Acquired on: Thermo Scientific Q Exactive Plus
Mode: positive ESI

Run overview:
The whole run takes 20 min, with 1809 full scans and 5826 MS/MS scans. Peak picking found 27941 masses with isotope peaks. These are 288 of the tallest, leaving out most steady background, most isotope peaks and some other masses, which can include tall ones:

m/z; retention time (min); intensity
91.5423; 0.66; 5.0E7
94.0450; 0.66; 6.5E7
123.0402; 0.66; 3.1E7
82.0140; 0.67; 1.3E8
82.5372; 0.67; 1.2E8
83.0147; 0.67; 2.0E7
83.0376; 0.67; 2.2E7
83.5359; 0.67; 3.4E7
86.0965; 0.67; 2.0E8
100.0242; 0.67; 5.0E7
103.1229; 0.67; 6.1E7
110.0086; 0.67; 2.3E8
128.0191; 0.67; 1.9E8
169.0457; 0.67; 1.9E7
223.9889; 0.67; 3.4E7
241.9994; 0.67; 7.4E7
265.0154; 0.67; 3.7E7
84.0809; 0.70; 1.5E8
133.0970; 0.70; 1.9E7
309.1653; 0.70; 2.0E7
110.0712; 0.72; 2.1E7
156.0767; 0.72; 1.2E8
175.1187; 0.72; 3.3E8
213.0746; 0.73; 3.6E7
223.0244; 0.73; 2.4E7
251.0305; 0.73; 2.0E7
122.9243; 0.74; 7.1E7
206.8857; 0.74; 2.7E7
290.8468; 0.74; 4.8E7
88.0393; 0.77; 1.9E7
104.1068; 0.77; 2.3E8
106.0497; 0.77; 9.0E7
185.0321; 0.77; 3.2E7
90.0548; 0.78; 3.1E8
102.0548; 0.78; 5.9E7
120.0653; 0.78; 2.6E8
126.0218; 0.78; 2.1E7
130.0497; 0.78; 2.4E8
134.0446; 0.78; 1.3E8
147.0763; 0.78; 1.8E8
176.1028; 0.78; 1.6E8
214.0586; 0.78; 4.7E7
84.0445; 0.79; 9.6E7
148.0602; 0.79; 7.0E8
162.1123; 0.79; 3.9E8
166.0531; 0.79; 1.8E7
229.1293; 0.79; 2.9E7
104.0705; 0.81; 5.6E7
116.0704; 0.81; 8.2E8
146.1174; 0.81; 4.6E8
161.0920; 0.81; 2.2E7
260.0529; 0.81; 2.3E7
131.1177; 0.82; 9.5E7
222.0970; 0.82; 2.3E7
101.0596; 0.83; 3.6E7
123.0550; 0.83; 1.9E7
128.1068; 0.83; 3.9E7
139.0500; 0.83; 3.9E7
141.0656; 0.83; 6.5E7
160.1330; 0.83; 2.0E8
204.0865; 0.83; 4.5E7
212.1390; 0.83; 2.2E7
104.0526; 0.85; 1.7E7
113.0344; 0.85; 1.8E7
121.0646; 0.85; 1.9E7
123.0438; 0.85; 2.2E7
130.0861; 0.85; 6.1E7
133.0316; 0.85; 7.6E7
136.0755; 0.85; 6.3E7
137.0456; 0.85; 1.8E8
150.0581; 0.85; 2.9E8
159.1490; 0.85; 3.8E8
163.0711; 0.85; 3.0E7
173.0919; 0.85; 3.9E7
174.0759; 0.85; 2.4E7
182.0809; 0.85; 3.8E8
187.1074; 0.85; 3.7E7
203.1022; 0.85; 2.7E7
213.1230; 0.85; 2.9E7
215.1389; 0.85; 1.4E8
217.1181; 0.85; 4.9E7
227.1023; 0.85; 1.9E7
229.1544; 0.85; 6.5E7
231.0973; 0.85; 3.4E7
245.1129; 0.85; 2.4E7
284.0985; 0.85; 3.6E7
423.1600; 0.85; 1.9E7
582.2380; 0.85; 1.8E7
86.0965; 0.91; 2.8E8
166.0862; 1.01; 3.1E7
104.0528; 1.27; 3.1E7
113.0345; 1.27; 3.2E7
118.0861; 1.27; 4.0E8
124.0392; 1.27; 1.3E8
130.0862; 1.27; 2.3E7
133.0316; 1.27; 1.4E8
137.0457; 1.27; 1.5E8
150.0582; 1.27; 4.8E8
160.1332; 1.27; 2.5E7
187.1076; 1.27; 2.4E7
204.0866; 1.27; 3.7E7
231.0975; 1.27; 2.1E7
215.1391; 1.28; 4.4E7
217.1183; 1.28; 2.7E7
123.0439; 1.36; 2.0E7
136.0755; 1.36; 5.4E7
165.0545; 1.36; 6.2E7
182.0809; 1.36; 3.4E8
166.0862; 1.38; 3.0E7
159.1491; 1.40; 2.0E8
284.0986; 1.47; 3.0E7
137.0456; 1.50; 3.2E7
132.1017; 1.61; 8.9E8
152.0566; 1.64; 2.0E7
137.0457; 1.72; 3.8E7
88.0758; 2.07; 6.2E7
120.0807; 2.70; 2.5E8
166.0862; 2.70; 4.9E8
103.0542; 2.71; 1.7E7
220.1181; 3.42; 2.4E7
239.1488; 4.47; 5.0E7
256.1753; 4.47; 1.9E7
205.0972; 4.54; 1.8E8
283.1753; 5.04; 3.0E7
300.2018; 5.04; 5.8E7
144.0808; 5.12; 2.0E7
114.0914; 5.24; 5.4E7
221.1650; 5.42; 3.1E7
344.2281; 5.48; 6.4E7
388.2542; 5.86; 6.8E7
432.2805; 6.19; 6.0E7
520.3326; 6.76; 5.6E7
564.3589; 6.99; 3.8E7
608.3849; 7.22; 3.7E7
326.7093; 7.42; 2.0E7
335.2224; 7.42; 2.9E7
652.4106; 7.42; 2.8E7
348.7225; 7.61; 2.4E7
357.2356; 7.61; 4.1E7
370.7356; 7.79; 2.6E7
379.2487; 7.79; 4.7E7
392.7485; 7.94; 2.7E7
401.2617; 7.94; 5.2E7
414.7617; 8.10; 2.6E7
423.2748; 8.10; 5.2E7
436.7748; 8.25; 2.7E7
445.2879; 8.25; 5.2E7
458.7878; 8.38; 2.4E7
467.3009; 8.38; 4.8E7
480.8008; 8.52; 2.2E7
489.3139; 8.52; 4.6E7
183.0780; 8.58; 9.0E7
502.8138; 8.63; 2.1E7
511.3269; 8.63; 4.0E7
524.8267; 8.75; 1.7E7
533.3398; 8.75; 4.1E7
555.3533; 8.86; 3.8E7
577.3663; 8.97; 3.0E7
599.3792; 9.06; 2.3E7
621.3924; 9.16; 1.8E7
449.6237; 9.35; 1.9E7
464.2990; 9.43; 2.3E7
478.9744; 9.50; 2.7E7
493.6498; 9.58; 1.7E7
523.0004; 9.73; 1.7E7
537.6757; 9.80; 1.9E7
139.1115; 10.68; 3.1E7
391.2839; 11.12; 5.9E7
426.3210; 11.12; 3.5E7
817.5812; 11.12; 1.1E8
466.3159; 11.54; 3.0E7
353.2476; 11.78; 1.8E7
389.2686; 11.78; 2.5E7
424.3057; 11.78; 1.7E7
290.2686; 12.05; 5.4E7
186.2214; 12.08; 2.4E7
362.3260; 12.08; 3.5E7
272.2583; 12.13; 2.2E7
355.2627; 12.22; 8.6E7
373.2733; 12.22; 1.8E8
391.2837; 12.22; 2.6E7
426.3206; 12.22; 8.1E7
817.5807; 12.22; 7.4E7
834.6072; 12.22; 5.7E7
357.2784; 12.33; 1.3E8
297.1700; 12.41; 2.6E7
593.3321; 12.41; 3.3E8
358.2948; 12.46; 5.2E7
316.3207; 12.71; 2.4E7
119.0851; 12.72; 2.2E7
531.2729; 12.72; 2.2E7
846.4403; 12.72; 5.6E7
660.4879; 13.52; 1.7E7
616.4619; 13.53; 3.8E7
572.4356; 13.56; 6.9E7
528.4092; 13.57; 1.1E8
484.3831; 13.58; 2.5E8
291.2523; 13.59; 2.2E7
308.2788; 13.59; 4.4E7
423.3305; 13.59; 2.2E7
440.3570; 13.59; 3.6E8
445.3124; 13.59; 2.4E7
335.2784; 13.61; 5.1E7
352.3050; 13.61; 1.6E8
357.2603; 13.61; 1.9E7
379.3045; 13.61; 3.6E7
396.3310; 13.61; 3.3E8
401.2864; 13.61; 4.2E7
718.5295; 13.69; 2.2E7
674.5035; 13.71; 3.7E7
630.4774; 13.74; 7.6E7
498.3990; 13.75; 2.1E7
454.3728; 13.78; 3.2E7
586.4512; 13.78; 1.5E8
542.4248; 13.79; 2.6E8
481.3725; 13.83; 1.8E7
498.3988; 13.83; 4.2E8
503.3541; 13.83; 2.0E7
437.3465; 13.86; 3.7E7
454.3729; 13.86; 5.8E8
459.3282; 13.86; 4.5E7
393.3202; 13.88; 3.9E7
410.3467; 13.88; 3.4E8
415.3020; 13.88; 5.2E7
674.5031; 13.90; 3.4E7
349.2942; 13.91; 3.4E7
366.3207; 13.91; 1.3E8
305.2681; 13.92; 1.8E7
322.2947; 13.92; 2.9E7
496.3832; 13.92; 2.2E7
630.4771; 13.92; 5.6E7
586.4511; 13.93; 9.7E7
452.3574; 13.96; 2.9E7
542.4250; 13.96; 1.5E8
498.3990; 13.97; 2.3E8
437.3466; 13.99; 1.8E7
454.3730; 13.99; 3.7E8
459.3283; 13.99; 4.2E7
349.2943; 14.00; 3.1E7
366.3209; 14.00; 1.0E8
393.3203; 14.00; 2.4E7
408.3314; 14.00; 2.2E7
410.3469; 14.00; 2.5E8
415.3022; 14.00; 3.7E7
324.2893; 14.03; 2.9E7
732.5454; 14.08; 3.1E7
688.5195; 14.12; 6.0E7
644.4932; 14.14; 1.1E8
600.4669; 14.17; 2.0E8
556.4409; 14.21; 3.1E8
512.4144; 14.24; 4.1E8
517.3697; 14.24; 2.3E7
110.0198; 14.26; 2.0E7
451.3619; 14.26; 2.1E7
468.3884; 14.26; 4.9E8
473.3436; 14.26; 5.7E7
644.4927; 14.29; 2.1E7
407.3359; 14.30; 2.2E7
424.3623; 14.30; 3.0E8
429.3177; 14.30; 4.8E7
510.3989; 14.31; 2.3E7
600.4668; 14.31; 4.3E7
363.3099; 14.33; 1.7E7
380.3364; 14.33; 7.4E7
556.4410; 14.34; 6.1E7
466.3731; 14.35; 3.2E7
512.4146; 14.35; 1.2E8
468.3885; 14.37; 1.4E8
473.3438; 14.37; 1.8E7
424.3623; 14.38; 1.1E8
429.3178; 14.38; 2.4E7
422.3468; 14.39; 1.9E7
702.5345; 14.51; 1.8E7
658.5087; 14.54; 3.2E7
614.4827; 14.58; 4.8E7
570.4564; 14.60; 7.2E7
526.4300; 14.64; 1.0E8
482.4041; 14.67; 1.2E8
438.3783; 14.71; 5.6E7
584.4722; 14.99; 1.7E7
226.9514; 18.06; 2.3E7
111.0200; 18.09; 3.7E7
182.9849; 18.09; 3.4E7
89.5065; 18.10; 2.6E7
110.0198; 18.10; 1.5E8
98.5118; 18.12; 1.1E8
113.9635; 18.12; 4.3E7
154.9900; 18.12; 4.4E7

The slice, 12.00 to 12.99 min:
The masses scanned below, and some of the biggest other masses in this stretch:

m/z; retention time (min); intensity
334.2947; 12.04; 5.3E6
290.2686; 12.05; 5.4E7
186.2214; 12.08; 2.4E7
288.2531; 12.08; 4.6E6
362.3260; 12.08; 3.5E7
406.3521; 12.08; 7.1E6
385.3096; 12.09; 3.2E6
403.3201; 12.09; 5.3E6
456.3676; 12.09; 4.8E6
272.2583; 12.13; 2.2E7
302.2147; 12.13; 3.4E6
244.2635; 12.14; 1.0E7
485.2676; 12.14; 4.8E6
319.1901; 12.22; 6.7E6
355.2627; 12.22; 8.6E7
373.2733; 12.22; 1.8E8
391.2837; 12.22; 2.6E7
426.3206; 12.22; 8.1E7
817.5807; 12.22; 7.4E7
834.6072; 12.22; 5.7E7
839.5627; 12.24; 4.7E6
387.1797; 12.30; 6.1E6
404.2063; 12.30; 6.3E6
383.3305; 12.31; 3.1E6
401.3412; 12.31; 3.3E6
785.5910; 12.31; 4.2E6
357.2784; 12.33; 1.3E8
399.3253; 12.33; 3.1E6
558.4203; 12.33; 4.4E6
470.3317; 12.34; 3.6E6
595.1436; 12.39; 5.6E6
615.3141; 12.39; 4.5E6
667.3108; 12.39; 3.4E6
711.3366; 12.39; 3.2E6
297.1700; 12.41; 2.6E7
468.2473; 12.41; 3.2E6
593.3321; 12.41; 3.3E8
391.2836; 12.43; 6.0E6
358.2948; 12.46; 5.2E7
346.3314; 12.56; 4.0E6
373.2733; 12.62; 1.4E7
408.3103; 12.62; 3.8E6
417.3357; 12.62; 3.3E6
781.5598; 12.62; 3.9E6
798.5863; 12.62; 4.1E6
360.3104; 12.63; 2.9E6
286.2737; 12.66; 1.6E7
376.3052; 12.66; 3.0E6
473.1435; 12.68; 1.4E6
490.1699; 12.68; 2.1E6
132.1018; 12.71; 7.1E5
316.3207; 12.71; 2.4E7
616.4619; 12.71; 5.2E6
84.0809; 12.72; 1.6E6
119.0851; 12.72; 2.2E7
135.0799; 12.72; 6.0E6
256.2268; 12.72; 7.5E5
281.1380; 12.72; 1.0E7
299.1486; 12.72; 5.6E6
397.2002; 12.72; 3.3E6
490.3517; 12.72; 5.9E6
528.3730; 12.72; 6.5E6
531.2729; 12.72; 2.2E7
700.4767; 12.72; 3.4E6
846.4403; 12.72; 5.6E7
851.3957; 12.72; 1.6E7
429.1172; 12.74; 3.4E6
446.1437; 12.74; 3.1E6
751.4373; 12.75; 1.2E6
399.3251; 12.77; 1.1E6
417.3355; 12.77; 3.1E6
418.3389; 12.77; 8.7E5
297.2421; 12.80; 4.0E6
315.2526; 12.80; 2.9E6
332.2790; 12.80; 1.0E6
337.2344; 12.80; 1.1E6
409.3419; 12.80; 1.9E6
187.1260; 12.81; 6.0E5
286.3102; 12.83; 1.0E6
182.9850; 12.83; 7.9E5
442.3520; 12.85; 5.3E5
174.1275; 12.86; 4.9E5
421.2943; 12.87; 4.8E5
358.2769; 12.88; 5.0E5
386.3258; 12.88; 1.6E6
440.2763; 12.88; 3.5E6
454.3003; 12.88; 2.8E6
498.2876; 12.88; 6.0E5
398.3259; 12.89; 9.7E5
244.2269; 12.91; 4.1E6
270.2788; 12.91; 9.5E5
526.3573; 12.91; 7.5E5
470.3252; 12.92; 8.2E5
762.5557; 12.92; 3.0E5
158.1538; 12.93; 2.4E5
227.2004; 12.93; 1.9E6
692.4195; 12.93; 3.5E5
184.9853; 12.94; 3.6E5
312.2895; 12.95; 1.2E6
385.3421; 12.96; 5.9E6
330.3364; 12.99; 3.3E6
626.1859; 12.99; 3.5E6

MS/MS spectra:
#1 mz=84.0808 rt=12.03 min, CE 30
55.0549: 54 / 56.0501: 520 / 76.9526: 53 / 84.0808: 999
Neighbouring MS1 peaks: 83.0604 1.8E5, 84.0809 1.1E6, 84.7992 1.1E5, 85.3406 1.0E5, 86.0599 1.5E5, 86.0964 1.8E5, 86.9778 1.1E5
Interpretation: Likely formula C5H9N ([M+H]+, ion C5H10N+). Confidence 0.82.
Fragment ions:
- 84.0808 precursor
- 56.0501 C3H6N+ loss of C2H4
- 55.0549 C4H7+ loss of CH3N
Ranked candidates for C5H9N [M+H]+:
- Pentanenitrile, CCCCC#N 37%
- 2-Methylbutyronitrile, CCC(C)C#N 9%
- 2-ethyl-3-methyl-2H-azirine, CCC1N=C1C 7%
- none of these 47%

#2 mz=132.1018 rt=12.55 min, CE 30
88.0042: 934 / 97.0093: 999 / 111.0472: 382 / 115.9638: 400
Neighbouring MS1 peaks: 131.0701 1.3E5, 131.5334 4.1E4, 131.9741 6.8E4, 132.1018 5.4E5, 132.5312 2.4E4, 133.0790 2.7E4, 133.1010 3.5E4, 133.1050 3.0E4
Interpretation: Ion formula C6H14NO2+; adduct and structure open. Much of the strong signal is not assigned to this ion.

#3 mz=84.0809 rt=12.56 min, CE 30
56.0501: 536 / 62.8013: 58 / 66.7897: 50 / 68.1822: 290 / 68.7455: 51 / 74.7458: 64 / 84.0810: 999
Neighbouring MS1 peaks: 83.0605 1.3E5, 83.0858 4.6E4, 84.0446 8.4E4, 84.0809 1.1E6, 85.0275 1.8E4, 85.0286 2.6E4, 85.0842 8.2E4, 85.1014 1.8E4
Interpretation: Ion formula C5H10N+; adduct and structure open. A better scan would help confirm this. Confidence 0.98.
Fragment ions:
- 84.0810 precursor
- 56.0501 C3H6N+ loss of C2H4
Ranked candidates for C5H11NO [M+H-H2O]+:
- Prolinol, OCC1CCCN1 16%
- none of these 84%

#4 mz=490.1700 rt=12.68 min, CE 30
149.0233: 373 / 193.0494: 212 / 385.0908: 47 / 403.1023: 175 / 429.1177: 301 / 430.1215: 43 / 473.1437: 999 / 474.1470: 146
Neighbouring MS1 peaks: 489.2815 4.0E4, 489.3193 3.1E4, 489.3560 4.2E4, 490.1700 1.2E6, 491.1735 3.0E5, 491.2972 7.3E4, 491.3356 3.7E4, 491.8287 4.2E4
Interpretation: Likely formula C24H24O10 ([M+NH4]+, ion C24H28NO10+). Confidence 0.96. Class: Carboxylic acids and derivatives.
Fragment ions:
- 473.1437 C24H25O10+ loss of NH3
- 429.1177 C22H21O9+ loss of C2H7NO
- 403.1023 C20H19O9+ loss of C4H9NO
- 385.0908 C20H17O8+ loss of C4H11NO2
- 193.0494 C10H9O4+
- 149.0233 C8H5O3+
Ranked candidates for C24H24O10 [M+NH4]+:
- O=C1OCCOCCOC(=O)c2ccc(cc2)C(=O)OCCOCCOC(=O)c2ccc1cc2 22%
- O=C1OCCOCCOC(=O)c2cccc(c2)C(=O)OCCOCCOC(=O)c2cccc1c2 13%
- O=C1OCCOCCOC(=O)c2ccccc2C(=O)OCCOCCOC(=O)c2ccccc21 5%
- none of these 60%

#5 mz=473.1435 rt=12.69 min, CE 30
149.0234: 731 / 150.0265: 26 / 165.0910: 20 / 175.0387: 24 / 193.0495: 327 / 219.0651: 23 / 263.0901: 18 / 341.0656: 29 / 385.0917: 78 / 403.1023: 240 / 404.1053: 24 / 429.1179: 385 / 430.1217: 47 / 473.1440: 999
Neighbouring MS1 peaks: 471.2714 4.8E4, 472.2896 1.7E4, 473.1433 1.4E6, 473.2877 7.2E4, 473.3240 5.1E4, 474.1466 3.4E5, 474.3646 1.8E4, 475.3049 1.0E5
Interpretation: Comes out with scan 4, and the two masses fit one molecule, C24H24O10, as [M+NH4]+ there and [M+H]+ here. [M+H]+ of C24H24O10; a weak lead is O=C1OCCOCCOC(=O)c2cccc(c2)C(=O)OCCOCCOC(=O)c2cccc1c2 or something close to it. Confidence 0.51.
Fragment ions:
- 473.1440 precursor
- 429.1179 C22H21O9+ loss of C2H4O
- 403.1023 C20H19O9+ loss of C4H6O
- 385.0917 C20H17O8+ loss of C4H8O2
- 193.0495 C10H9O4+
- 149.0234 C8H5O3+

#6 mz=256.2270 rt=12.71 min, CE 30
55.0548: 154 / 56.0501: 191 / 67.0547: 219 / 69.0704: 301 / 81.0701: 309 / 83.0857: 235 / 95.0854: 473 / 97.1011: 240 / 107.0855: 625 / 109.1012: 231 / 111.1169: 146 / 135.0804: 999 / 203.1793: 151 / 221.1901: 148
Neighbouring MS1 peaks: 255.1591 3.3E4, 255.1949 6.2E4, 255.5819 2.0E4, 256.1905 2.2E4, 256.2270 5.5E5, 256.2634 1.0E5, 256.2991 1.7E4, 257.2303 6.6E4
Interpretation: Likely formula C15H26O2 ([M+NH4]+, ion C15H30NO2+). Confidence 0.93.
Fragment ions:
- 221.1901 C15H25O+ loss of H2O + NH3
- 203.1793 C15H23+ loss of 2 H2O + NH3
- 135.0804 C9H11O+
- 111.1169 C8H15+ loss of C7H15NO2
- 109.1012 C8H13+ loss of C7H17NO2
- 107.0855 C8H11+
- 97.1011 C7H13+ loss of C8H17NO2
- 95.0854 C7H11+ loss of C8H19NO2
- 83.0857 C6H11+ loss of C9H19NO2
- 81.0701 C6H9+ loss of C9H21NO2
- 69.0704 C5H9+ loss of C10H21NO2
- 67.0547 C5H7+ loss of C10H23NO2
- 55.0548 C4H7+

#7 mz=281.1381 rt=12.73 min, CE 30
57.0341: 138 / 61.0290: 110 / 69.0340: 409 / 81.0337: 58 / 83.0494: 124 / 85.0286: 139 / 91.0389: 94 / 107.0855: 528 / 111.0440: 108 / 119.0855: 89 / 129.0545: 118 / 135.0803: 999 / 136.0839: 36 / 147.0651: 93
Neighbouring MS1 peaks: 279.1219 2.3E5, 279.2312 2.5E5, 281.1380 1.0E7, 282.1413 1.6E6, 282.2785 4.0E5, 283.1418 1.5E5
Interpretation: Ion formula C15H21O5+; adduct and structure open. Confidence 1.00.
Fragment ions:
- 147.0651 C6H11O4+ loss of C9H10O
- 135.0803 C9H11O+ loss of C6H10O4
- 129.0545 C6H9O3+ loss of C9H12O2
- 119.0855 C9H11+ loss of C6H10O5
- 111.0440 C6H7O2+ loss of C9H14O3
- 107.0855 C8H11+ loss of C7H10O5
- 91.0389 C3H7O3+ loss of C12H14O2
- 85.0286 C4H5O2+ loss of C11H16O3
- 83.0494 C5H7O+ loss of C10H14O4
- 81.0337 C5H5O+
- 69.0340 C4H5O+
- 61.0290 C2H5O2+
- 57.0341 C3H5O+
Ranked candidates for C15H22O6 [M+H-H2O]+:
- Cc1ccc(C2OC(CO)C(O)C(C(O)CO)O2)cc1C 27%
- Cc1ccc(C2OCC(O)C(C(O)C(O)CO)O2)cc1C 9%
- Cc1ccc(C2OCC(O)C(C(O)C(O)CO)O2)c(C)c1 7%
- none of these 57%

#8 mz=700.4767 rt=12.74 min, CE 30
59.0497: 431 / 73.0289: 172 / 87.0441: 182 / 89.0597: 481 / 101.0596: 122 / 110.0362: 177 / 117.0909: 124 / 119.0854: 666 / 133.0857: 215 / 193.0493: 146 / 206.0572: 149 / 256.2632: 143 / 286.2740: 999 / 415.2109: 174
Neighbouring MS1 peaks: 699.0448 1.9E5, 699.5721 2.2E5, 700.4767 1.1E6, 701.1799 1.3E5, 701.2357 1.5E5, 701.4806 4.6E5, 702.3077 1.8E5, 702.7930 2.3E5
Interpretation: Low-mass fragments fit 119.0854 C9H11+, 117.0909 C6H13O2+, 101.0596 C5H9O2+, 89.0597 C4H9O2+, 87.0441 C4H7O2+, 73.0289 C3H5O2+, 59.0497 C3H7O+. Formula: undetermined. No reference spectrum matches.

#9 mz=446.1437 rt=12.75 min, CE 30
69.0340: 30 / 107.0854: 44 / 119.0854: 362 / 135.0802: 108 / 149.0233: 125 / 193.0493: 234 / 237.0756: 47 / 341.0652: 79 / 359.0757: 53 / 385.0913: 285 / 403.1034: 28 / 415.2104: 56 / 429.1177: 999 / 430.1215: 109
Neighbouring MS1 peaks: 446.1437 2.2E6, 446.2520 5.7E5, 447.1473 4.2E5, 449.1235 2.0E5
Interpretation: Ion formula C22H24NO9+; adduct and structure open. Another ion of the same compound would help confirm this. Confidence 0.93.
Fragment ions:
- 429.1177 C22H21O9+ loss of NH3
- 385.0913 C20H17O8+ loss of C2H7NO
- 359.0757 C18H15O8+ loss of C4H9NO
- 341.0652 C18H13O7+ loss of C4H11NO2
- 237.0756 C12H13O5+
- 193.0493 C10H9O4+
- 149.0233 C8H5O3+
- 135.0802 C9H11O+
- 119.0854 C9H11+
- 107.0854 C8H11+

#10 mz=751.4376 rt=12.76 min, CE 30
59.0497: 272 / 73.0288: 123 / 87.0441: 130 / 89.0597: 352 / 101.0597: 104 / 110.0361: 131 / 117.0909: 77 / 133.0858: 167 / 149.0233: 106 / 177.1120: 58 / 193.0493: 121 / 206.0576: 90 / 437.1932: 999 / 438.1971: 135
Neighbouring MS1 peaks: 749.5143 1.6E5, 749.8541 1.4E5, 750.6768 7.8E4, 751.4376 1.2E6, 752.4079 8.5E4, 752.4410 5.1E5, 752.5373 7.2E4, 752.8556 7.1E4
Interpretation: Low-mass fragments fit 117.0909 C6H13O2+, 101.0597 C5H9O2+, 89.0597 C4H9O2+, 87.0441 C4H7O2+, 73.0288 C3H5O2+, 59.0497 C3H7O+. Ranked ion formulas (unconfirmed): C39H63N2O12+, score 0.17. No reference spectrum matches.

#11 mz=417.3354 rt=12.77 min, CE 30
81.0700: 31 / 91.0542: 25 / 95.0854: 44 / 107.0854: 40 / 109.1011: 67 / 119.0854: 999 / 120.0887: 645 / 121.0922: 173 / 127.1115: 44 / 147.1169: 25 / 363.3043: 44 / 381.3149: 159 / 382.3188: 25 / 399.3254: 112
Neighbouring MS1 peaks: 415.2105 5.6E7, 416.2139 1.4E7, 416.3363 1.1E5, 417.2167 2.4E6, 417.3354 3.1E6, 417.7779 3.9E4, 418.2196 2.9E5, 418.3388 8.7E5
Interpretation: Ion formula C27H45O3+; adduct and structure open. Confidence 0.99.
Fragment ions:
- 399.3254 C27H43O2+ loss of H2O
- 381.3149 C27H41O+ loss of 2 H2O
- 363.3043 C27H39+ loss of 3 H2O
- 127.1115 C8H15O+
- 119.0854 C9H11+
- 109.1011 C8H13+
- 95.0854 C7H11+

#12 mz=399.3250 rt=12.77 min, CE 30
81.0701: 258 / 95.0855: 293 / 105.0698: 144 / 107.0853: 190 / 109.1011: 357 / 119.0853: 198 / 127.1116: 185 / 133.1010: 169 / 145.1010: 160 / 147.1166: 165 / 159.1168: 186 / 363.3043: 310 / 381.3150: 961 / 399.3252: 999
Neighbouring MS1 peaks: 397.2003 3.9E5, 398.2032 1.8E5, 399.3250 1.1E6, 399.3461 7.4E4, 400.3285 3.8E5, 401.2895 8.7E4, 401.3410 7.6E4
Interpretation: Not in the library, but it fragments like a known compound (CC(C)CCCC(C)C1CCC2C3CC4OC45CC(O)CCC5(C)C3CCC12C) offset by -4.0313 = -H4. So [M+H]+ of C27H42O2. Probably four fewer hydrogens (two more double bonds or rings); the site is not known. The link is tentative.
Fragment ions:
- 399.3252 precursor
- 381.3150 C27H41O+ loss of H2O
- 363.3043 C27H39+ loss of 2 H2O
- 159.1168 C12H15+
- 147.1166 C11H15+
- 145.1010 C11H13+
- 119.0853 C9H11+
- 109.1011 C8H13+
- 107.0853 C8H11+
- 105.0698 C8H9+
- 95.0855 C7H11+
- 81.0701 C6H9+

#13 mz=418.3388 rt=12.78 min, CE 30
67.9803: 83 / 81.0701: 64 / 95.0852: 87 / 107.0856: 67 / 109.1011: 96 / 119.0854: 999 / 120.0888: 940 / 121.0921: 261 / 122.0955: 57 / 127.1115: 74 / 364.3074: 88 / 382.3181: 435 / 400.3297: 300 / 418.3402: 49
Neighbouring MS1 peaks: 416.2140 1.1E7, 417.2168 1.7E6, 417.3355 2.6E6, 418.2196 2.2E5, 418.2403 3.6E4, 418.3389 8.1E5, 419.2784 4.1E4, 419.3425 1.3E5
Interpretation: Ion formula C27H45O3+; adduct and structure open. The selected precursor is its M+1 isotope peak.

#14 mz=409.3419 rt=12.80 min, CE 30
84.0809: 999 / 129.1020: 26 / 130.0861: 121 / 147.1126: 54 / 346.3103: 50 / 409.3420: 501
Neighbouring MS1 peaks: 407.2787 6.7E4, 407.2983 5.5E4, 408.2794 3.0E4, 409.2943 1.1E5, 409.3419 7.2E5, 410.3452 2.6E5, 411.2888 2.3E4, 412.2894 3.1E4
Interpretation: Likely formula C24H44N2O3 ([M+H]+, ion C24H45N2O3+). Confidence 0.99.
Fragment ions:
- 409.3420 precursor
- 346.3103 C23H40NO+ loss of CH5NO2
- 147.1126 C6H15N2O2+
- 130.0861 C6H12NO2+
- 84.0809 C5H10N+

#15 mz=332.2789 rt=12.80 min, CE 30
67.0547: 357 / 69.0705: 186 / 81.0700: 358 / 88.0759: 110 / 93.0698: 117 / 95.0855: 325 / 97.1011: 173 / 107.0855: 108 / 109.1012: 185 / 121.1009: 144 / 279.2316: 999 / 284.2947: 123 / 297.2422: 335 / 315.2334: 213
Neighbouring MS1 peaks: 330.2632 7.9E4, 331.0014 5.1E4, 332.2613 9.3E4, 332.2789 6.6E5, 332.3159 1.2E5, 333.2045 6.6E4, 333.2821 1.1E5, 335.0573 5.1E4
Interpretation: Likely formula C18H34O4 ([M+NH4]+, ion C18H38NO4+). Confidence 0.92. Class: Fatty Acyls.
Fragment ions:
- 297.2422 C18H33O3+ loss of H2O + NH3
- 279.2316 C18H31O2+ loss of 2 H2O + NH3
- 121.1009 C9H13+
- 109.1012 C8H13+
- 107.0855 C8H11+
- 97.1011 C7H13+
- 95.0855 C7H11+
- 93.0698 C7H9+
- 81.0700 C6H9+
- 69.0705 C5H9+
- 67.0547 C5H7+

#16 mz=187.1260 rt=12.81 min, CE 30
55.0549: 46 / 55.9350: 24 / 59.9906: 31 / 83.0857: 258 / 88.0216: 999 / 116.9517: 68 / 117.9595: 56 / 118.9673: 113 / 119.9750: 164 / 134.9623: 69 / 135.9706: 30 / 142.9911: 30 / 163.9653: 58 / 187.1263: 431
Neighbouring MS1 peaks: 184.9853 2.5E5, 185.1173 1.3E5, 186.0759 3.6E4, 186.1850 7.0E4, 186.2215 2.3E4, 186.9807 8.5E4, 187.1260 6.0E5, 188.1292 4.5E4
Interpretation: [M+H]+ of C9H18N2S, probably 3-cyclohexyl-1,1-dimethylthiourea, CN(C)C(=S)NC1CCCCC1. Confidence 0.73.
Fragment ions:
- 187.1263 precursor
- 88.0216 C3H6NS+ loss of C6H13N
- 83.0857 C6H11+ from *C1CCCCC1
- 55.0549 C4H7+ loss of C5H12N2S
Ranked candidates for C9H18N2S [M+H]+:
- 3-cyclohexyl-1,1-dimethylthiourea, CN(C)C(=S)NC1CCCCC1 73%
- none of these 27%

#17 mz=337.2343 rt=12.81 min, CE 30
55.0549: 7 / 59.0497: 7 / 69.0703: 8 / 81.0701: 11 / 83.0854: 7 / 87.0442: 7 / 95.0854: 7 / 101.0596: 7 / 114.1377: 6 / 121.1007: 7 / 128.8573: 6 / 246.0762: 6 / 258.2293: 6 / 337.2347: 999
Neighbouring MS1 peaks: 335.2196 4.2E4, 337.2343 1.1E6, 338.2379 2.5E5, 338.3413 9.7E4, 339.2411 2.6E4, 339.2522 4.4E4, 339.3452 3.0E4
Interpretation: Elutes with scan 15, and the two masses fit one molecule, C18H34O4, as [M+NH4]+ there and [M+Na]+ here. A weak lead: FA 18:1;O2, C18H34O4, [M+Na]+. Another ion of the same compound would help confirm this. Confidence 0.51.
Fragment ions:
- 337.2347 precursor
- 121.1007 C9H13+
- 101.0596 C5H9O2+
- 95.0854 C7H11+
- 87.0442 C4H7O2+
- 83.0854 C6H11+
- 81.0701 C6H9+
- 69.0703 C5H9+
- 59.0497 C3H7O+
- 55.0549 C4H7+

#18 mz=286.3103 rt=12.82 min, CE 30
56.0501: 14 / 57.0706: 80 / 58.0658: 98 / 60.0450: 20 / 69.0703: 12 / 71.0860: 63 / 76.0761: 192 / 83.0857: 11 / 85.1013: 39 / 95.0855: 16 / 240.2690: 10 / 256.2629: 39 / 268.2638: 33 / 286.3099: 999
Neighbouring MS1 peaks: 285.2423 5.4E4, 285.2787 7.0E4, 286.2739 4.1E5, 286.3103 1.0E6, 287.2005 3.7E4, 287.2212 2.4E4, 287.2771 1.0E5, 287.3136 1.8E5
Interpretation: Likely formula C18H39NO ([M+H]+, ion C18H40NO+). Confidence 0.83.
Fragment ions:
- 286.3099 precursor
- 256.2629 C16H34NO+ loss of C2H6
- 240.2690 C16H34N+ loss of C2H6O
- 95.0855 C7H11+
- 85.1013 C6H13+
- 83.0857 C6H11+
- 76.0761 C3H10NO+
- 71.0860 C5H11+
- 69.0703 C5H9+
- 60.0450 C2H6NO+
- 58.0658 C3H8N+
- 57.0706 C4H9+
- 56.0501 C3H6N+

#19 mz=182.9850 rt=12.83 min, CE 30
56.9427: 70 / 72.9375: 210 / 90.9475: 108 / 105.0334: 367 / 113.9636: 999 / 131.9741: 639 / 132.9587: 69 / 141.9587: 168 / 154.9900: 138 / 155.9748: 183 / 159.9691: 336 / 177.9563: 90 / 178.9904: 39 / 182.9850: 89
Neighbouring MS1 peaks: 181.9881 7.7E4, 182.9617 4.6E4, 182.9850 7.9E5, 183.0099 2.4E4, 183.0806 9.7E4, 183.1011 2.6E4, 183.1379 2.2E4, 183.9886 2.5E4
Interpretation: Reads as inorganic or metal-containing ion. Confidence 0.80.

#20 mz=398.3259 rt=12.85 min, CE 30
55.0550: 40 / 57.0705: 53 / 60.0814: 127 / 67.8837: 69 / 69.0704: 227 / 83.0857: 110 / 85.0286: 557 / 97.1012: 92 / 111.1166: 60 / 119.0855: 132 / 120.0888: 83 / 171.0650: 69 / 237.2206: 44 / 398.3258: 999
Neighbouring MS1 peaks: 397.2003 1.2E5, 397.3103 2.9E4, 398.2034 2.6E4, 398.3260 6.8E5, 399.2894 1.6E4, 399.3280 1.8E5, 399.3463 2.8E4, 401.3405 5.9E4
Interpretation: CAR 16:1, C23H43NO4, [M+H]+; acylcarnitine by its class-specific fragments.
Fragment ions:
- 398.3258 precursor
- 237.2206 C16H29O+ loss of C7H15NO3
- 171.0650 C8H11O4+
- 119.0855 C9H11+
- 111.1166 C8H15+
- 97.1012 C7H13+
- 85.0286 C4H5O2+
- 83.0857 C6H11+
- 69.0704 C5H9+
- 60.0814 C3H10N+
- 57.0705 C4H9+
- 55.0550 C4H7+

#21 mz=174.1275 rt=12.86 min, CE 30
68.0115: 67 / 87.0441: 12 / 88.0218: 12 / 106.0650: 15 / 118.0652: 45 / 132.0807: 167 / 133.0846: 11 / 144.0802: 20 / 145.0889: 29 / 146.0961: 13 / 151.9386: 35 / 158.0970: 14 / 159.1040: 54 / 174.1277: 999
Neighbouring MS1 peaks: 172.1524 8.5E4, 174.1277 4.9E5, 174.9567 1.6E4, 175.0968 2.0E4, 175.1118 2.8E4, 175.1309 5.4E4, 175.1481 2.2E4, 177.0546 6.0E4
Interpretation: Likely 2,2,4-Trimethyl-1,2-dihydroquinoline, CC1=CC(C)(C)Nc2ccccc21 or a close isomer (C12H15N, [M+H]+). Confidence 0.70.
Fragment ions:
- 174.1277 precursor
- 159.1040 C11H13N+•
- 158.0970 C11H12N+ loss of CH4
- 146.0961 C10H12N+ loss of C2H4
- 145.0889 C10H11N+•
- 144.0802 C10H10N+ loss of C2H6
- 132.0807 C9H10N+ loss of C3H6
- 118.0652 C8H8N+ loss of C4H8
- 106.0650 C7H8N+ loss of C5H8
Ranked candidates for C12H15N [M+H]+:
- 2,2,4-Trimethyl-1,2-dihydroquinoline, CC1=CC(C)(C)Nc2ccccc21 42%
- none of these 58%

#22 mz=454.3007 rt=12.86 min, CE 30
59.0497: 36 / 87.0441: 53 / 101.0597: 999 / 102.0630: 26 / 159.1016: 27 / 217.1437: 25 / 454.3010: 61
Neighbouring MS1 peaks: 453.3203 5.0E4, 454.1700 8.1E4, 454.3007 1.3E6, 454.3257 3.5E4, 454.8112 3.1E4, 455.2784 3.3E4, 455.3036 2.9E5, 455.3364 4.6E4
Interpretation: Ion C21H44NO9+; neutral C21H40O9, RDBE 2; structure open.
Fragment ions:
- 454.3010 precursor
- 101.0597 C5H9O2+
- 87.0441 C4H7O2+

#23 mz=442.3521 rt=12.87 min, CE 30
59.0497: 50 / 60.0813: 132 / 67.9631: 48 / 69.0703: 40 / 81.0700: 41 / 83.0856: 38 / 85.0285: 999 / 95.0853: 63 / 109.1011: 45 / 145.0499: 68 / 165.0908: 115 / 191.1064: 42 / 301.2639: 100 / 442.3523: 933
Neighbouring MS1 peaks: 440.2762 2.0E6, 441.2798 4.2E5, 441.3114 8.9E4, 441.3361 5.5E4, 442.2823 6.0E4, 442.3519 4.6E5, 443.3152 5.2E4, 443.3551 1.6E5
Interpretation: acylcarnitine; CAR 18:1;O; C25H47NO5; [M+H]+.
Fragment ions:
- 442.3523 precursor
- 191.1064 C12H15O2+
- 165.0908 C10H13O2+
- 145.0499 C6H9O4+
- 109.1011 C8H13+
- 95.0853 C7H11+
- 85.0285 C4H5O2+
- 81.0700 C6H9+
- 69.0703 C5H9+
- 60.0813 C3H10N+
- 59.0497 C3H7O+

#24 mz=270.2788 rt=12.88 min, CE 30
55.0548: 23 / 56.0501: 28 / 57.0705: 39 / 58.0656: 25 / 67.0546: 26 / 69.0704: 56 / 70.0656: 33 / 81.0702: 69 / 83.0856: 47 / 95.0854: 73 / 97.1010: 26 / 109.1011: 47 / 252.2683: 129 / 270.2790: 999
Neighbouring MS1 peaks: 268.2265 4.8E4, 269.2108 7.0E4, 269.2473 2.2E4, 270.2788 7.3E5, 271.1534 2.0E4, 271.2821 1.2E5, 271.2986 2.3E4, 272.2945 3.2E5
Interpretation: Level 3: related to the [M+H]+ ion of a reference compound, CCCCCCCCCCCCCC(=O)CN, with +C2H4 (+28.0313 Da). That gives C17H35NO ([M+H]+). Likely change: C2H4 more (chain two carbons longer, or two methyls). The scaffold is a hypothesis.
Fragment ions:
- 270.2790 precursor
- 252.2683 C17H34N+ loss of H2O
- 109.1011 C8H13+
- 97.1010 C7H13+ loss of C10H23NO
- 95.0854 C7H11+
- 83.0856 C6H11+ loss of C11H25NO
- 81.0702 C6H9+
- 70.0656 C4H8N+
- 69.0704 C5H9+
- 67.0546 C5H7+
- 57.0705 C4H9+
- 56.0501 C3H6N+
- 55.0548 C4H7+

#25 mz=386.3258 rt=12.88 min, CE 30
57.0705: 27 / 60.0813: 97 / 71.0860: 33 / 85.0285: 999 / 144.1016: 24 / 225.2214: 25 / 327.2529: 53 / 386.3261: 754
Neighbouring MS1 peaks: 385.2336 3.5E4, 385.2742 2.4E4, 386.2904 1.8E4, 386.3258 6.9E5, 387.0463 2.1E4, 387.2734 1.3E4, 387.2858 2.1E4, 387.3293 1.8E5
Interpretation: Level 3: CAR 15:0 | C22H43NO4 | [M+H]+.
Fragment ions:
- 386.3261 precursor
- 327.2529 C19H35O4+ loss of C3H9N
- 85.0285 C4H5O2+
- 60.0813 C3H10N+

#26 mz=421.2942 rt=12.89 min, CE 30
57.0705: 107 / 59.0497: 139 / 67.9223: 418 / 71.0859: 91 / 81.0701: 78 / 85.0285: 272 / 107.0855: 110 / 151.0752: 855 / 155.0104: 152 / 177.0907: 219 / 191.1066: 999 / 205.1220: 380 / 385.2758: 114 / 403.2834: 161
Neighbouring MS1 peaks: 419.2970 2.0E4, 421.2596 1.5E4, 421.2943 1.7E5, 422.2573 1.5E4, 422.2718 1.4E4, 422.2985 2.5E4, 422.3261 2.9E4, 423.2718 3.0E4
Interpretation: Likely formula C25H40O5 ([M+H]+, ion C25H41O5+). Confidence 0.82.
Fragment ions:
- 403.2834 C25H39O4+ loss of H2O
- 205.1220 C13H17O2+
- 191.1066 C12H15O2+
- 177.0907 C11H13O2+
- 151.0752 C9H11O2+
- 107.0855 C8H11+
- 85.0285 C4H5O2+
- 81.0701 C6H9+
- 71.0859 C5H11+
- 59.0497 C3H7O+
- 57.0705 C4H9+

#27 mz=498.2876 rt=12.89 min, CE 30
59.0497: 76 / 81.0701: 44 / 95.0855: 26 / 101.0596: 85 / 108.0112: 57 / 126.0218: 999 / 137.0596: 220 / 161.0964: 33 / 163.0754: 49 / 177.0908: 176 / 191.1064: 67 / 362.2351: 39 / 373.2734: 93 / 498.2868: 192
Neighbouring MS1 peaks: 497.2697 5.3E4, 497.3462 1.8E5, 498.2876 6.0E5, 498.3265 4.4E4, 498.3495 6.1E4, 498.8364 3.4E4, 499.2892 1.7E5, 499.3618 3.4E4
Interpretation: Ion formula probably C26H44NO6S+. Confidence 0.86.
Fragment ions:
- 498.2868 precursor
- 373.2734 C24H37O3+ loss of C2H7NO3S
- 191.1064 C12H15O2+
- 177.0908 C11H13O2+
- 163.0754 C10H11O2+
- 137.0596 C8H9O2+
- 126.0218 C2H8NO3S+
- 108.0112 C2H6NO2S+
- 101.0596 C5H9O2+
- 81.0701 C6H9+
- 59.0497 C3H7O+

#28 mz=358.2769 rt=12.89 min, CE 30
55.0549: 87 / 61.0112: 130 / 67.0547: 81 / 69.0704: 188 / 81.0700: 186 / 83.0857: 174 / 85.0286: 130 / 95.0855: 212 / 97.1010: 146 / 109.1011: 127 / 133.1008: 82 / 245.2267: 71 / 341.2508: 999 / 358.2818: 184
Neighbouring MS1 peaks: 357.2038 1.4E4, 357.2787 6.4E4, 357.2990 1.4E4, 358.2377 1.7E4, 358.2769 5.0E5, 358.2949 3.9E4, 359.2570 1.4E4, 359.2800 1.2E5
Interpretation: Level 4: C20H39NO2S | [M+H]+.
Fragment ions:
- 341.2508 C20H37O2S+ loss of NH3
- 245.2267 C18H29+
- 109.1011 C8H13+
- 97.1010 C7H13+
- 95.0855 C7H11+
- 85.0286 C4H5O2+
- 83.0857 C6H11+
- 81.0700 C6H9+
- 69.0704 C5H9+
- 67.0547 C5H7+
- 61.0112 C2H5S+
- 55.0549 C4H7+

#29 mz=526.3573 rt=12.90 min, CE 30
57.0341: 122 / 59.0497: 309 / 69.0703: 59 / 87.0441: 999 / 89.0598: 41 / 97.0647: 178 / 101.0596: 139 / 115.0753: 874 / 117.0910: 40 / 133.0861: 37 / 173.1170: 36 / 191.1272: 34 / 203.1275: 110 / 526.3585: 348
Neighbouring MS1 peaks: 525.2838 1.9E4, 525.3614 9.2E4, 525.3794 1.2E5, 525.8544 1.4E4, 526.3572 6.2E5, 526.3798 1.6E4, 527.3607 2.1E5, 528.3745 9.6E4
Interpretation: Low-mass fragments fit 115.0753 C6H11O2+, 101.0596 C5H9O2+, 97.0647 C6H9O+, 87.0441 C4H7O2+, 69.0703 C5H9+, 59.0497 C3H7O+, 57.0341 C3H5O+. Ranked ion formulas (unconfirmed): C25H52NO10+, score 0.44; C29H52NO5S+, score 0.12. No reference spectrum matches.

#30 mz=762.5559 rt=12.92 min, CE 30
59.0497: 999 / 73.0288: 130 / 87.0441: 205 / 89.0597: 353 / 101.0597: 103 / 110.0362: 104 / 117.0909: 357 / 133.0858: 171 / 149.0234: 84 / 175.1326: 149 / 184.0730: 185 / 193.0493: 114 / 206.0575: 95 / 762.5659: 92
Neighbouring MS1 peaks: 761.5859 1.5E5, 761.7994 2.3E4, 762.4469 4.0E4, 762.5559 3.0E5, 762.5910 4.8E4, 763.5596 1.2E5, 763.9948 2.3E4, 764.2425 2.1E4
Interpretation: Low-mass fragments fit 117.0909 C6H13O2+, 101.0597 C5H9O2+, 89.0597 C4H9O2+, 87.0441 C4H7O2+, 73.0288 C3H5O2+, 59.0497 C3H7O+. Formula: undetermined. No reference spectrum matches.

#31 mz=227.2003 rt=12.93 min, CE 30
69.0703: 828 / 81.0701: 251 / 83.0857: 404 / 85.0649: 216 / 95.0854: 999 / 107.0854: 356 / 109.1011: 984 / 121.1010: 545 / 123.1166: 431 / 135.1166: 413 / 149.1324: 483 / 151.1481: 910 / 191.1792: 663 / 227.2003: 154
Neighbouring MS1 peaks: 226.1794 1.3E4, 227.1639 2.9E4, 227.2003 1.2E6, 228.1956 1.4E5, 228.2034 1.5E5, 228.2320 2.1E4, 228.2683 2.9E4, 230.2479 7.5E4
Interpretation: Ion formula C14H27O2+; adduct and structure open. Possibly formed in the source. Confidence 1.00.
Fragment ions:
- 227.2003 precursor
- 191.1792 C14H23+ loss of 2 H2O
- 151.1481 C11H19+ loss of C3H8O2
- 149.1324 C11H17+
- 123.1166 C9H15+ loss of C5H12O2
- 121.1010 C9H13+
- 109.1011 C8H13+ loss of C6H14O2
- 107.0854 C8H11+
- 95.0854 C7H11+ loss of C7H16O2
- 85.0649 C5H9O+ loss of C9H18O
- 83.0857 C6H11+ loss of C8H16O2
- 81.0701 C6H9+ loss of C8H18O2
- 69.0703 C5H9+ loss of C9H18O2

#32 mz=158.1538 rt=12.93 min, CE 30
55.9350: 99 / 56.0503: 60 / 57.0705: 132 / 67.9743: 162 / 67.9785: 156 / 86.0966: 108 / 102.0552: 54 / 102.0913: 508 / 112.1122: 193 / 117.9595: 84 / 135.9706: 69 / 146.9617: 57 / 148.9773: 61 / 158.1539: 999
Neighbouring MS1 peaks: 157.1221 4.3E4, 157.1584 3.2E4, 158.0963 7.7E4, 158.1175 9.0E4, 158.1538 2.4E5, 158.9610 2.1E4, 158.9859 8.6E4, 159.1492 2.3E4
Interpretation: Ion formula probably C9H20NO+. Confidence 0.86.
Fragment ions:
- 158.1539 precursor
- 112.1122 C7H14N+ loss of C2H6O
- 102.0913 C5H12NO+ loss of C4H8
- 86.0966 C5H12N+ loss of C4H8O
- 57.0705 C4H9+ loss of C5H11NO
- 56.0503 C3H6N+ loss of C6H14O

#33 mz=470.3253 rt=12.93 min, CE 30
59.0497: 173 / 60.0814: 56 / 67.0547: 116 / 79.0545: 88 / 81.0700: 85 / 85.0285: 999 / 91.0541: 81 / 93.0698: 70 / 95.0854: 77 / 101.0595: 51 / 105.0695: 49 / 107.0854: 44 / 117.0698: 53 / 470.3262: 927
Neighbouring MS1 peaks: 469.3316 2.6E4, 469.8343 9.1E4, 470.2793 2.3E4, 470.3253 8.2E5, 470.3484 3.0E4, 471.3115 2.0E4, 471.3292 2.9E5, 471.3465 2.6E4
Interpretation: Ion formula C29H44NO4+; adduct and structure open. Confidence 0.99.
Fragment ions:
- 470.3262 precursor
- 117.0698 C9H9+
- 107.0854 C8H11+
- 105.0695 C8H9+
- 101.0595 C5H9O2+
- 95.0854 C7H11+
- 93.0698 C7H9+
- 91.0541 C7H7+
- 85.0285 C4H5O2+
- 81.0700 C6H9+
- 79.0545 C6H7+
- 67.0547 C5H7+
- 60.0814 C3H10N+
- 59.0497 C3H7O+

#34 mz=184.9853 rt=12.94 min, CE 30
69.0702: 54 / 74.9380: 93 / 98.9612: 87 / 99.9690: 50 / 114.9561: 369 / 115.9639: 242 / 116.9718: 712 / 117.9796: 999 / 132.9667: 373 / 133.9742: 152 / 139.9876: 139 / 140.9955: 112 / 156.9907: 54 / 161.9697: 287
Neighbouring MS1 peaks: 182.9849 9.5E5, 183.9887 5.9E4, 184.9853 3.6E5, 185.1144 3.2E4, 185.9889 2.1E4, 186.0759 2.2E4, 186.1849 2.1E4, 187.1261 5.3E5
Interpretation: Reads as inorganic or metal-containing ion. Confidence 0.80.

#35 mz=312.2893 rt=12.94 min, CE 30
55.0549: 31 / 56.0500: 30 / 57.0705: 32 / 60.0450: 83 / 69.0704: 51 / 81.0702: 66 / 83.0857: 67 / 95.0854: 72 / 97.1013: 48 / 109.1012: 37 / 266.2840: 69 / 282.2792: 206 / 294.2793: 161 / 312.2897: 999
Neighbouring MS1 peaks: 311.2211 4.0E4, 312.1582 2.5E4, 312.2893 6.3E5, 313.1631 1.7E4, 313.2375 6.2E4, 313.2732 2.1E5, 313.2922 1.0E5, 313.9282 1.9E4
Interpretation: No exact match. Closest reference: SPB 18:1;O2 ([M+H-H2O]+ 282.2791), shifted by +30.0106 (+CH2O). Ion formula C19H38NO2+. Treat the relationship as a lead only.
Fragment ions:
- 312.2897 precursor
- 294.2793 C19H36NO+ loss of H2O
- 282.2792 C18H36NO+ loss of CH2O
- 109.1012 C8H13+
- 97.1013 C7H13+
- 95.0854 C7H11+
- 83.0857 C6H11+
- 81.0702 C6H9+
- 69.0704 C5H9+
- 60.0450 C2H6NO+
- 57.0705 C4H9+
- 56.0500 C3H6N+
- 55.0549 C4H7+

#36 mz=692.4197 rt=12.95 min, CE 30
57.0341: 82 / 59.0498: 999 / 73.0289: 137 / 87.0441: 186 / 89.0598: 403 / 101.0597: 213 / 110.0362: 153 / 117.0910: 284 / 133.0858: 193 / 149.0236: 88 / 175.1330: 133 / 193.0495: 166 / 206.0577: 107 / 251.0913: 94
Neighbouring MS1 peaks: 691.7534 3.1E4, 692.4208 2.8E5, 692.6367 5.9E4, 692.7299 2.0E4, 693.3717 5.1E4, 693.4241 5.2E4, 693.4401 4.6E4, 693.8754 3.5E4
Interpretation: Low-mass fragments fit 117.0910 C6H13O2+, 101.0597 C5H9O2+, 89.0598 C4H9O2+, 87.0441 C4H7O2+, 73.0289 C3H5O2+, 59.0498 C3H7O+, 57.0341 C3H5O+. Ranked ion formulas (unconfirmed): C34H62NO13+, score 0.44. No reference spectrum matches.

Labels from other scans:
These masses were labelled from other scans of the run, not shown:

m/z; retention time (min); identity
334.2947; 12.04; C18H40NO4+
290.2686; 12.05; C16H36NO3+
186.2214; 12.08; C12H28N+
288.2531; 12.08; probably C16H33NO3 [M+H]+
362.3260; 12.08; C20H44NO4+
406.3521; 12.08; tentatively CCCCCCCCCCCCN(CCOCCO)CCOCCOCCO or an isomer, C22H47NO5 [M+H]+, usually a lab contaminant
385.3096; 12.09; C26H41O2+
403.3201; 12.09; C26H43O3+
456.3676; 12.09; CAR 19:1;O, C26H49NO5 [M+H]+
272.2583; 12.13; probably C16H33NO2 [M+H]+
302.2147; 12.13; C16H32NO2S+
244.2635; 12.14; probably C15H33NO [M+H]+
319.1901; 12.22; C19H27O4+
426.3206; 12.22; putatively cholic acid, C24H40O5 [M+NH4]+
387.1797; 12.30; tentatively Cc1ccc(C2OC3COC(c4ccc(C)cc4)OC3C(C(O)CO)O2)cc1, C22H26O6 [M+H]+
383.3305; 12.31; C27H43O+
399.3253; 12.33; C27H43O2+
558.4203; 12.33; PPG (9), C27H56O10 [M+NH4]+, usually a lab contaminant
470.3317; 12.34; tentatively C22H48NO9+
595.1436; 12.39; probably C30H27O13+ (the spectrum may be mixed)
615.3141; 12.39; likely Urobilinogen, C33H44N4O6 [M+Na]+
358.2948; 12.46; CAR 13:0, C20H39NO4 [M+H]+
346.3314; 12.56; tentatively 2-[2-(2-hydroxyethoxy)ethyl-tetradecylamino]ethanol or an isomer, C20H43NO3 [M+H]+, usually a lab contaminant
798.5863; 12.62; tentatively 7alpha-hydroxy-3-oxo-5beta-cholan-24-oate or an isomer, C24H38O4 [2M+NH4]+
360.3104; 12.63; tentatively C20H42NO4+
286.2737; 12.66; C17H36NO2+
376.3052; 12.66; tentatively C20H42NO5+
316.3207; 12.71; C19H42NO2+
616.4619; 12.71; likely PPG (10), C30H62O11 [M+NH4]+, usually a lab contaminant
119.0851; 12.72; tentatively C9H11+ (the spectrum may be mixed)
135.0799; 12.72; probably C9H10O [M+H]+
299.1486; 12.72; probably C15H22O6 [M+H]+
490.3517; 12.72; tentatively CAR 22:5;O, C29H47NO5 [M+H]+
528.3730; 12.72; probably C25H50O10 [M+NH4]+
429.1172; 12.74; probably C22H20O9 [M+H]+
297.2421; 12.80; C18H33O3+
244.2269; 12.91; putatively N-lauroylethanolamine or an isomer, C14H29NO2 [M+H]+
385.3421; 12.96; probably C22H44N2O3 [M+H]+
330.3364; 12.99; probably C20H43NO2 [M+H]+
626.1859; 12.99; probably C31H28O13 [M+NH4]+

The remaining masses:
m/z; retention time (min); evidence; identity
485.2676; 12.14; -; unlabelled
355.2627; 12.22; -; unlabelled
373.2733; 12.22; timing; probably [M+H-2H2O]+ of the molecule that gives 426.3206 (putatively cholic acid)
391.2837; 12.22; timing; probably [M+H-H2O]+ of the molecule that gives 426.3206 (putatively cholic acid)
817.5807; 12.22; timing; probably [2M+H]+ of the molecule that gives 426.3206 (putatively cholic acid)
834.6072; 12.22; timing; probably [2M+NH4]+ of the molecule that gives 426.3206 (putatively cholic acid)
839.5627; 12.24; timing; probably [2M+Na]+ of the molecule that gives 426.3206 (putatively cholic acid)
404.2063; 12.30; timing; probably [M+NH4]+ of the molecule that gives 387.1797 (C22H26O6)
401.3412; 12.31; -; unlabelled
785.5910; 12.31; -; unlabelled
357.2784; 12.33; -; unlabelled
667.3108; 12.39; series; probably an ethoxylated polymer, one of a series with steps of C2H4O
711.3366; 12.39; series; probably an ethoxylated polymer, one of a series with steps of C2H4O
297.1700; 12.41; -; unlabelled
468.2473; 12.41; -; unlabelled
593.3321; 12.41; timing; probably [M+H]+ of the molecule that gives 615.3141 (likely Urobilinogen)
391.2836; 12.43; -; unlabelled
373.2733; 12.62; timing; probably [M+H-H2O]+ of the molecule that gives 798.5863 (tentatively 7alpha-hydroxy-3-oxo-5beta-cholan-24-oate or an isomer)
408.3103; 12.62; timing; probably [M+NH4]+ of the molecule that gives 798.5863 (tentatively 7alpha-hydroxy-3-oxo-5beta-cholan-24-oate or an isomer)
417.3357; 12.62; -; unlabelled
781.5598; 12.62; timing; probably [2M+H]+ of the molecule that gives 798.5863 (tentatively 7alpha-hydroxy-3-oxo-5beta-cholan-24-oate or an isomer)
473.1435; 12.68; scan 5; tentatively O=C1OCCOCCOC(=O)c2cccc(c2)C(=O)OCCOCCOC(=O)c2cccc1c2 or an isomer, C24H24O10 [M+H]+, usually a lab contaminant
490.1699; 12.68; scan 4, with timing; probably [M+NH4]+ of the molecule that gives 473.1435 (C24H24O10), usually a lab contaminant
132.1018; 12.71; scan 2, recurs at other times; probably C6H14NO2+ (the spectrum may be mixed) (perhaps background, or a peak's tail)
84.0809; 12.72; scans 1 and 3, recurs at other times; probably C5H9N [M+H]+ (perhaps background, or a peak's tail)
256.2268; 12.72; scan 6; probably C15H26O2 [M+NH4]+
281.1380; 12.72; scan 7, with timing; probably [M+H-H2O]+ of the molecule that gives 299.1486 (C15H22O6)
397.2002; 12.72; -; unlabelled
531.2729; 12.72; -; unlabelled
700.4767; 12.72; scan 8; unlabelled
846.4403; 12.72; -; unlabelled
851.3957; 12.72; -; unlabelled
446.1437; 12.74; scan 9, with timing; probably [M+NH4]+ of the molecule that gives 429.1172 (C22H20O9)
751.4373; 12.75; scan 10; unlabelled
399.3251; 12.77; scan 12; probably C27H42O2 [M+H]+
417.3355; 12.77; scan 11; C27H45O3+
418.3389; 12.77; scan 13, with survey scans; probably an isotope peak of 417.3355
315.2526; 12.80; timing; probably [M+H]+ of the molecule that gives 337.2344 (tentatively FA 18:1;O2)
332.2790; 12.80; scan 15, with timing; probably [M+NH4]+ of the molecule that gives 337.2344 (tentatively FA 18:1;O2)
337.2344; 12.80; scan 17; tentatively FA 18:1;O2, C18H34O4 [M+Na]+
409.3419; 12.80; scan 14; probably C24H44N2O3 [M+H]+
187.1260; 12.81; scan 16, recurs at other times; likely 3-cyclohexyl-1,1-dimethylthiourea, C9H18N2S [M+H]+ (perhaps background, or a peak's tail)
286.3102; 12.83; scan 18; probably C18H39NO [M+H]+
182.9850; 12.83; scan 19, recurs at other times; probably an inorganic or metal-containing ion (perhaps background, or a peak's tail)
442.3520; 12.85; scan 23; CAR 18:1;O, C25H47NO5 [M+H]+
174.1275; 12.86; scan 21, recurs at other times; likely 2,2,4-Trimethyl-1,2-dihydroquinoline or an isomer, C12H15N [M+H]+, usually a lab contaminant (perhaps background, or a peak's tail)
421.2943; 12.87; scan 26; probably C25H40O5 [M+H]+
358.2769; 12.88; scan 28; probably C20H39NO2S [M+H]+
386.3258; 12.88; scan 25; CAR 15:0, C22H43NO4 [M+H]+
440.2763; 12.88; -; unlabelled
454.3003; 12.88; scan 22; C21H44NO9+
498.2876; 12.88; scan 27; tentatively C26H44NO6S+
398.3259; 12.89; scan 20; CAR 16:1, C23H43NO4 [M+H]+
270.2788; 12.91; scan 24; probably C17H35NO [M+H]+
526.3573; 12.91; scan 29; unlabelled
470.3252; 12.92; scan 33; C29H44NO4+
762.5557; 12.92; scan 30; unlabelled
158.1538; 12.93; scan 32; tentatively C9H20NO+
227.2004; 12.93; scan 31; C14H27O2+
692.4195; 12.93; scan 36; unlabelled
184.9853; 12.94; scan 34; probably an inorganic or metal-containing ion
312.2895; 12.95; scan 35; C19H38NO2+

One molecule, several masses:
- At 12.22 min, 6 masses probably come from one molecule, putatively cholic acid (C24H40O5): 426.3206 [M+NH4]+, 391.2837 [M+H-H2O]+, 373.2733 [M+H-2H2O]+, 817.5807 [2M+H]+, 839.5627 [2M+Na]+ and 834.6072 [2M+NH4]+.
- At 12.30 min, 2 masses probably come from one molecule, tentatively Cc1ccc(C2OC3COC(c4ccc(C)cc4)OC3C(C(O)CO)O2)cc1 (C22H26O6): 387.1797 [M+H]+ and 404.2063 [M+NH4]+.
- At 12.39 min, 2 masses probably come from one molecule, likely Urobilinogen (C33H44N4O6): 615.3141 [M+Na]+ and 593.3321 [M+H]+.
- At 12.62 min, 4 masses probably come from one molecule, tentatively 7alpha-hydroxy-3-oxo-5beta-cholan-24-oate or an isomer (C24H38O4): 798.5863 [2M+NH4]+, 408.3103 [M+NH4]+, 373.2733 [M+H-H2O]+ and 781.5598 [2M+H]+.
- At 12.68 min, 2 masses probably come from one molecule, tentatively O=C1OCCOCCOC(=O)c2cccc(c2)C(=O)OCCOCCOC(=O)c2cccc1c2 or an isomer (C24H24O10), usually a lab contaminant: 473.1435 [M+H]+ and 490.1699 [M+NH4]+.
- At 12.72 min, 2 masses probably come from one molecule, C15H22O6: 299.1486 [M+H]+ and 281.1380 [M+H-H2O]+.
- At 12.74 min, 2 masses probably come from one molecule, C22H20O9: 429.1172 [M+H]+ and 446.1437 [M+NH4]+.
- At 12.80 min, 3 masses probably come from one molecule, tentatively FA 18:1;O2 (C18H34O4): 337.2344 [M+Na]+, 315.2526 [M+H]+ and 332.2790 [M+NH4]+.